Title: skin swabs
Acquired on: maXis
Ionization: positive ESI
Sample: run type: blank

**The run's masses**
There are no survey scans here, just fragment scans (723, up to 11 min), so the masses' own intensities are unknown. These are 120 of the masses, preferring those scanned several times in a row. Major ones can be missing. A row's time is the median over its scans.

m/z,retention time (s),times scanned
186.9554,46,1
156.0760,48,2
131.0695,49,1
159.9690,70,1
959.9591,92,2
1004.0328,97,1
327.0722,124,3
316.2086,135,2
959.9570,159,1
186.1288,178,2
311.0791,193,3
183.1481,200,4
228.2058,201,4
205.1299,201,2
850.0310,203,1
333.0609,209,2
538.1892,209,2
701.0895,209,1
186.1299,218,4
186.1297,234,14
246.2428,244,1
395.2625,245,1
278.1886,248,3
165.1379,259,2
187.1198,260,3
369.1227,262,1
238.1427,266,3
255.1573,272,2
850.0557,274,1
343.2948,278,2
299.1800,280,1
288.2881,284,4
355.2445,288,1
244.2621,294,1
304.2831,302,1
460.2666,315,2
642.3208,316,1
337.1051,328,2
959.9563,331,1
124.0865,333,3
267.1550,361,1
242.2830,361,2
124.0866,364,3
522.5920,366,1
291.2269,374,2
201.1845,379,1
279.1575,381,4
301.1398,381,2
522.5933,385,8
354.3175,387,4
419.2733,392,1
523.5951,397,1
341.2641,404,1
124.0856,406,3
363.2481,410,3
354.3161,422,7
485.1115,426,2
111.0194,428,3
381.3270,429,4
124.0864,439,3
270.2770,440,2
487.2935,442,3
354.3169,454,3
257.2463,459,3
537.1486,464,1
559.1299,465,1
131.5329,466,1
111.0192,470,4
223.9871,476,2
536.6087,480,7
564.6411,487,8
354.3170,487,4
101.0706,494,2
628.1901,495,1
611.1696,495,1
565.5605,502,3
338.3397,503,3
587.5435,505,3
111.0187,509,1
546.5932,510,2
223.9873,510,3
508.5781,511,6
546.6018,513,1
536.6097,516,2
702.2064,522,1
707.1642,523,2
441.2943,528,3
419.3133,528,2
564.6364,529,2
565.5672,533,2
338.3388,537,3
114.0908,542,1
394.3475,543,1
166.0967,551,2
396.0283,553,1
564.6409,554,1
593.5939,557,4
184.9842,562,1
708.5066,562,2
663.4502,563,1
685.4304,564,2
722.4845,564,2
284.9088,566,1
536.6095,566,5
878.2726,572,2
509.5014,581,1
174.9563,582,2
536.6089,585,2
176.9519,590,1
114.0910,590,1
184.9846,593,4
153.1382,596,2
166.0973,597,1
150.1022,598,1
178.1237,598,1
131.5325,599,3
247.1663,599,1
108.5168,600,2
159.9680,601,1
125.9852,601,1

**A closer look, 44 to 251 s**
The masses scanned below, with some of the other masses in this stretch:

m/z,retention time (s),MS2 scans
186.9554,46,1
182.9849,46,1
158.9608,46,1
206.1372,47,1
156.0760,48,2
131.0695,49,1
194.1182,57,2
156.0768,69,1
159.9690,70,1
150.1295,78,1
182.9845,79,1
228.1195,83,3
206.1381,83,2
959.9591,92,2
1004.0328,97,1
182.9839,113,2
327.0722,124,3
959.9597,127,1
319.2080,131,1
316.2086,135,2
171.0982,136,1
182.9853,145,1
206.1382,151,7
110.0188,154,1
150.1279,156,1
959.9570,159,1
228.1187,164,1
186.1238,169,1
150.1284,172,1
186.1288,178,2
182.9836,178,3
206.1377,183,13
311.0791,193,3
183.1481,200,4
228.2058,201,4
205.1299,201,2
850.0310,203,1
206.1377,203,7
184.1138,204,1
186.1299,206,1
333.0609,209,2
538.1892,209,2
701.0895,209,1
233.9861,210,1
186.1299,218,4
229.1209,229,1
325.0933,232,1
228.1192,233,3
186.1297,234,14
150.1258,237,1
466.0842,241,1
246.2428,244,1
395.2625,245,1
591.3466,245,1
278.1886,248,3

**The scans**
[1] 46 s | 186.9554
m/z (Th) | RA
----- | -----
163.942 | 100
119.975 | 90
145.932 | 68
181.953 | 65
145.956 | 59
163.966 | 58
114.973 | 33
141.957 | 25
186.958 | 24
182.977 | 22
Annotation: Reads as inorganic or metal-containing ion. This scan alone may not settle the call.

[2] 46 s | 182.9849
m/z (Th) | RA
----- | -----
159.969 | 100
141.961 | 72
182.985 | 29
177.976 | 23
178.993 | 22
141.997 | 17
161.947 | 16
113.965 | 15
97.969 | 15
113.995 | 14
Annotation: Reads as inorganic or metal-containing ion.

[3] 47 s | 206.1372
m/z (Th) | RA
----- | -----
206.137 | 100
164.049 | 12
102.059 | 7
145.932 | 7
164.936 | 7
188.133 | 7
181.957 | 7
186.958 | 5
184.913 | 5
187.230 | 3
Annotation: Composition C9H20NO4+; not identified further. This scan alone may not settle the call.

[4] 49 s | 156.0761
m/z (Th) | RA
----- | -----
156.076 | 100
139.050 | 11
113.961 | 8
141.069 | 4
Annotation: Ion C6H10N3O2+, likely [M+H]+ of C6H9N3O2; structure open.

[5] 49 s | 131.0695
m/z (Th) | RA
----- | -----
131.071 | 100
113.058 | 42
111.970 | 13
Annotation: Ion C6H11O3+, likely [M+H]+ of C6H10O3; structure open. This scan alone may not settle the call.
Fragment ions:
131.071: C6H11O3+ (precursor)
113.058: C6H9O2+ loss of H2O

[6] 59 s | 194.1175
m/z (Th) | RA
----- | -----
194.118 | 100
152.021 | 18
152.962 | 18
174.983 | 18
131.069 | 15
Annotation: Ion formula probably C11H16NO2+.

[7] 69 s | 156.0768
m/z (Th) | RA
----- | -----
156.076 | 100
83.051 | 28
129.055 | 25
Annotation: Composition C6H10N3O2+; not identified further. This scan alone may not settle the call.

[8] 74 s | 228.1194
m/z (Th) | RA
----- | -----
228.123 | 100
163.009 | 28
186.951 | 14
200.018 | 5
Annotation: Composition C9H19NNaO4+; not identified further. This ion alone may not settle the call.

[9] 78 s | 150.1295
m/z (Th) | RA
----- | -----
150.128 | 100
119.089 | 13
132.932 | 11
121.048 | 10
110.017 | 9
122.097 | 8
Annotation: Ion formula probably C10H16N+. This scan alone may not settle the call.

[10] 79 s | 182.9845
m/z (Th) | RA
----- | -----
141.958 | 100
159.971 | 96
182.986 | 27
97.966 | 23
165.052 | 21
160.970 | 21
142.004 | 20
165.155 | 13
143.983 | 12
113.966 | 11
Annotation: Reads as inorganic or metal-containing ion.

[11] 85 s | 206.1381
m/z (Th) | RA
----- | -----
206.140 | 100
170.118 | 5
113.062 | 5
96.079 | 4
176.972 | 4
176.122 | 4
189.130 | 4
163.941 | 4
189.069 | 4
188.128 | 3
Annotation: Tentatively Dexpanthenol, CC(C)(CO)C(O)C(=O)NCCCO (C9H19NO4, [M+H]+).

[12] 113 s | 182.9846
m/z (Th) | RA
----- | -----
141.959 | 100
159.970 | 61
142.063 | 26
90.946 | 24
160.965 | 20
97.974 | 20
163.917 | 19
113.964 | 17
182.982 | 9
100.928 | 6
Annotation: Reads as inorganic or metal-containing ion.

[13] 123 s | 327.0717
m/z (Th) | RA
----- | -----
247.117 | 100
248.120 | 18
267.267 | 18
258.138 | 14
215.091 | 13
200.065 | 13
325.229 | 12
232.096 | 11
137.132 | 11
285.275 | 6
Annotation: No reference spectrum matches. Candidate ion formulas, none certain: C9H22NaO7P2+ 0.31. Neutral losses: SO3 to 247.117.

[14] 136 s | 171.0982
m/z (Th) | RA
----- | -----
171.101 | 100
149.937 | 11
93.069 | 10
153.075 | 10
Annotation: Composition C7H16NaO3+; not identified further. This ion alone may not settle the call.

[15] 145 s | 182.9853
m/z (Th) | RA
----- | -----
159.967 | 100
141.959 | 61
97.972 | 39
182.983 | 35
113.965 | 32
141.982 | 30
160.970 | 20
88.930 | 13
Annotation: Reads as inorganic or metal-containing ion.

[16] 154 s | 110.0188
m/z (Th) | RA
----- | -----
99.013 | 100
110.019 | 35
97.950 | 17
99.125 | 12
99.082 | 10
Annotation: Reads as inorganic or metal-containing ion. This scan alone may not settle the call.

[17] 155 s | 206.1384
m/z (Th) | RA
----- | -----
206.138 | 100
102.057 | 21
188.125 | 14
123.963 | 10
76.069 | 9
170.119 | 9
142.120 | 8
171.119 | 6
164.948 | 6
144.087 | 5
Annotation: Composition C9H20NO4+; not identified further.

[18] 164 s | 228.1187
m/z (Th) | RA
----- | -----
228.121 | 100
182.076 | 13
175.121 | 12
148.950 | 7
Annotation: Ion formula probably C9H19NNaO4+. This ion alone may not settle the call.

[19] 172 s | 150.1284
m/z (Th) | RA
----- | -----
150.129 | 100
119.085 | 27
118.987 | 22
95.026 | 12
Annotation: Composition C10H16N+; not identified further.

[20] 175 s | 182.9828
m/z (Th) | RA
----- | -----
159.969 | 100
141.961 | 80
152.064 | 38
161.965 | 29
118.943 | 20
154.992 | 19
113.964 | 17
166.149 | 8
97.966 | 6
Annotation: Reads as inorganic or metal-containing ion.

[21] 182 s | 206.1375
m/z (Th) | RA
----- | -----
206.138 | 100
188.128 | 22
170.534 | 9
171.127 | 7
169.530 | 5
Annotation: Tentatively Dexpanthenol, CC(C)(CO)C(O)C(=O)NCCCO (C9H19NO4, [M+H]+). This scan alone may not settle the call.
Fragment ions:
206.138: C9H20NO4+ (precursor)
188.128: C9H18NO3+ loss of H2O
Structure candidates for C9H19NO4 [M+H]+, most likely first:
Dexpanthenol, CC(C)(CO)C(O)C(=O)NCCCO: 69%
CC(O)CNC(=O)C(O)C(C)(C)CO (in silico): 4%
other: 27%

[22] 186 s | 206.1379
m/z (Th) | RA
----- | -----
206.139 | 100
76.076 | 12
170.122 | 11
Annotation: Likely Dexpanthenol, CC(C)(CO)C(O)C(=O)NCCCO or a close isomer (C9H19NO4, [M+H]+).
Fragment ions:
206.139: C9H20NO4+ (precursor)
76.076: C3H10NO+
Structure candidates for C9H19NO4 [M+H]+, most likely first:
Dexpanthenol, CC(C)(CO)C(O)C(=O)NCCCO: 15%
other: 85%

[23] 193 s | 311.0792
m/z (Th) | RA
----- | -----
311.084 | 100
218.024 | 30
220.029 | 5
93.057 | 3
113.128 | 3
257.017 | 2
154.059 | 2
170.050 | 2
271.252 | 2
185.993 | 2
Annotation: [M+H]+ of C12H14N4O4S; a weak lead is Sulfadimethoxine, COc1cc(NS(=O)(=O)c2ccc(N)cc2)nc(OC)n1 or something close to it.
Fragment ions:
311.084: C12H15N4O4S+ (precursor)
218.024: C6H8N3O4S+ loss of C6H7N
154.059: C6H8N3O2+
Structure candidates for C12H14N4O4S [M+H]+, most likely first:
Sulfadimethoxine, COc1cc(NS(=O)(=O)c2ccc(N)cc2)nc(OC)n1: 43%
sulphamoprine, COc1cc(OC)nc(NS(=O)(=O)c2ccc(N)cc2)n1: 12%
Sulfadoxine, COc1ncnc(NS(=O)(=O)c2ccc(N)cc2)c1OC: 6%
other: 39%

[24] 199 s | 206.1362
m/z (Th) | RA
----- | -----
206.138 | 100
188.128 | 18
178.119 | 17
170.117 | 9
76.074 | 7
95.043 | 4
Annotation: [M+H]+ of C9H19NO4; a weak lead is Dexpanthenol, CC(C)(CO)C(O)C(=O)NCCCO or something close to it.
Fragment ions:
206.138: C9H20NO4+ (precursor)
188.128: C9H18NO3+ loss of H2O
170.117: C9H16NO2+ loss of 2 H2O
76.074: C3H10NO+
Structure candidates for C9H19NO4 [M+H]+, most likely first:
Dexpanthenol, CC(C)(CO)C(O)C(=O)NCCCO: 47%
other: 53%

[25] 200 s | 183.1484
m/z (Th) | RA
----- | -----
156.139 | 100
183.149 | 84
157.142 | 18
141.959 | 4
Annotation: Ion C10H19N2O+, likely [M+H]+ of C10H18N2O; structure open. This scan alone may not settle the call.
Fragment ions:
183.149: C10H19N2O+ (precursor)
156.139: C9H18NO+ loss of HCN

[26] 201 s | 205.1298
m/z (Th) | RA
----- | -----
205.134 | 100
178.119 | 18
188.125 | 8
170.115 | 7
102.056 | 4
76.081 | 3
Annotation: Appears at about the same time as scan 25, and together they fit one molecule, C10H18N2O, as [M+H]+ there and [M+Na]+ here. From this scan alone: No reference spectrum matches. Candidate ion formulas, none certain: C7H17N4O3+ 0.26. Neutral losses: HCN to 178.119. Low-mass fragments fit 102.056 C4H8NO2+.

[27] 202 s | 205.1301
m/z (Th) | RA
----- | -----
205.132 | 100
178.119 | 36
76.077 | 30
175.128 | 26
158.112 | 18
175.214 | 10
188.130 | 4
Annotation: Appears at about the same time as scan 25, and the two masses fit one molecule, C10H18N2O, as [M+H]+ there and [M+Na]+ here. So this ion is probably C10H18N2NaO+.
Fragment ions:
205.132: C10H18N2NaO+ (precursor)
178.119: C9H17NNaO+ loss of HCN
76.077: C3H10NO+

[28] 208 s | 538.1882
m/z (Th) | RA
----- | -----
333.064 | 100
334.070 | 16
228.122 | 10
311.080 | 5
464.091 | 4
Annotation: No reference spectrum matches. Candidate ion formulas, none certain: C25H32NO12+ 0.08.

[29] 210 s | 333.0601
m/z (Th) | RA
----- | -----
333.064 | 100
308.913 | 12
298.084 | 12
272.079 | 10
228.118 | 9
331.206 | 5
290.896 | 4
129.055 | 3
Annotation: Composition C12H14N4NaO4S+; not identified further. This ion alone may not settle the call.

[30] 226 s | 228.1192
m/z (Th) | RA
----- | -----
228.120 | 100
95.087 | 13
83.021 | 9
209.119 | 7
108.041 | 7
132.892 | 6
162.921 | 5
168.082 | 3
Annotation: Composition C9H19NNaO4+; not identified further. This ion alone may not settle the call.

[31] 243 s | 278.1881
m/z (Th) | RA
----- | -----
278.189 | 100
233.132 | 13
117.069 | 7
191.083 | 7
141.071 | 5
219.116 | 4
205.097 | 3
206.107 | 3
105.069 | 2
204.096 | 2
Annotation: Composition C20H24N+; not identified further. Class: Dibenzocycloheptenes.
Fragment ions:
278.189: C20H24N+ (precursor)
233.132: C18H17+ loss of C2H7N
219.116: C17H15+ loss of C3H9N
191.083: C15H11+ loss of C5H13N
141.071: C11H9+
117.069: C9H9+
105.069: C8H9+

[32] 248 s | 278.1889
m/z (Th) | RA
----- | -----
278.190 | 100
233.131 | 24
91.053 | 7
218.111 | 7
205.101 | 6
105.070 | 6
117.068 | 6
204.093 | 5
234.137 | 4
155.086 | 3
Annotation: Composition C20H24N+; not identified further. Class: Dibenzocycloheptenes.
Fragment ions:
278.190: C20H24N+ (precursor)
233.131: C18H17+ loss of C2H7N
205.101: C16H13+ loss of C4H11N
155.086: C12H11+
117.068: C9H9+
105.070: C8H9+
91.053: C7H7+

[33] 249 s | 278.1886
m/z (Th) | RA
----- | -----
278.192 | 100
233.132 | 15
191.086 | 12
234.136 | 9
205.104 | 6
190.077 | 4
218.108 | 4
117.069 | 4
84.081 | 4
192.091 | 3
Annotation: Composition C20H24N+; not identified further. Class: Dibenzocycloheptenes.
Fragment ions:
278.192: C20H24N+ (precursor)
233.132: C18H17+ loss of C2H7N
191.086: C15H11+ loss of C5H13N
117.069: C9H9+
84.081: C5H10N+

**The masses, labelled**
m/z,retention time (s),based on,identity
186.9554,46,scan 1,probably an inorganic or metal-containing ion
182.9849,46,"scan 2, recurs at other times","probably an inorganic or metal-containing ion (perhaps background, or a peak's tail)"
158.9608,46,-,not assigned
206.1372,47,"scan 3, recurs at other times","probably C9H20NO4+ (perhaps background, or a peak's tail)"
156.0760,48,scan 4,probably C6H9N3O2 [M+H]+
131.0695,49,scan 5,probably C6H10O3 [M+H]+
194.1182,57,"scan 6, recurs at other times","tentatively C11H16NO2+ (perhaps background, or a peak's tail)"
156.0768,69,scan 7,probably C6H10N3O2+
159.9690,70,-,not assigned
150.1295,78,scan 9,tentatively C10H16N+
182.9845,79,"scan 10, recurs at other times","probably an inorganic or metal-containing ion (perhaps background, or a peak's tail)"
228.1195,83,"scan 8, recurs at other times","probably C9H19NNaO4+ (perhaps background, or a peak's tail)"
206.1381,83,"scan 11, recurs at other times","tentatively Dexpanthenol, C9H19NO4 [M+H]+ (perhaps background, or a peak's tail)"
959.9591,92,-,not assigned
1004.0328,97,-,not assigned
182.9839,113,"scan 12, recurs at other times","probably an inorganic or metal-containing ion (perhaps background, or a peak's tail)"
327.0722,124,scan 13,not assigned
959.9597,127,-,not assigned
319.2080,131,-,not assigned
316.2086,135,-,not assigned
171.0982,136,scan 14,probably C7H16NaO3+
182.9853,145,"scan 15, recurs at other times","probably an inorganic or metal-containing ion (perhaps background, or a peak's tail)"
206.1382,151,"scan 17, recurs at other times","probably C9H20NO4+ (perhaps background, or a peak's tail)"
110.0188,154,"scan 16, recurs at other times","probably an inorganic or metal-containing ion (perhaps background, or a peak's tail)"
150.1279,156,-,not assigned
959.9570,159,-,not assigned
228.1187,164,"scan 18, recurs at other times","tentatively C9H19NNaO4+ (perhaps background, or a peak's tail)"
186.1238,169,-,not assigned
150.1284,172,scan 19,probably C10H16N+
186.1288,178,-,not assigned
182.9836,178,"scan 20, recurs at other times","probably an inorganic or metal-containing ion (perhaps background, or a peak's tail)"
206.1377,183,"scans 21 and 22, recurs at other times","likely Dexpanthenol or an isomer, C9H19NO4 [M+H]+ (perhaps background, or a peak's tail)"
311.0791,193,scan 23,"tentatively Sulfadimethoxine or an isomer, C12H14N4O4S [M+H]+, often an added standard"
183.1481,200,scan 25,probably C10H18N2O [M+H]+
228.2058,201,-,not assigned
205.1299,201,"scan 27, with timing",probably [M+Na]+ of the molecule that gives 183.1481 (C10H18N2O)
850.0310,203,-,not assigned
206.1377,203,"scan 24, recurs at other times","tentatively Dexpanthenol or an isomer, C9H19NO4 [M+H]+ (perhaps background, or a peak's tail)"
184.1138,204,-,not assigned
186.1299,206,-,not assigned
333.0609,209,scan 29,probably C12H14N4NaO4S+
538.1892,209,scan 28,not assigned
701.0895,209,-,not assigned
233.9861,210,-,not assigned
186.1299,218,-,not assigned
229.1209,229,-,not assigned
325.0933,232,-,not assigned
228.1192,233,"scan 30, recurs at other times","probably C9H19NNaO4+ (perhaps background, or a peak's tail)"
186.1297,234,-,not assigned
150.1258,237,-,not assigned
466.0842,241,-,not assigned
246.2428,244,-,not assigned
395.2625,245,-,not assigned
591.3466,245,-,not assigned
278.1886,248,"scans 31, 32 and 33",C20H24N+

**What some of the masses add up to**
- At 200 s, 2 masses probably come from one molecule, C10H18N2O: 183.1481 [M+H]+ and 205.1299 [M+Na]+.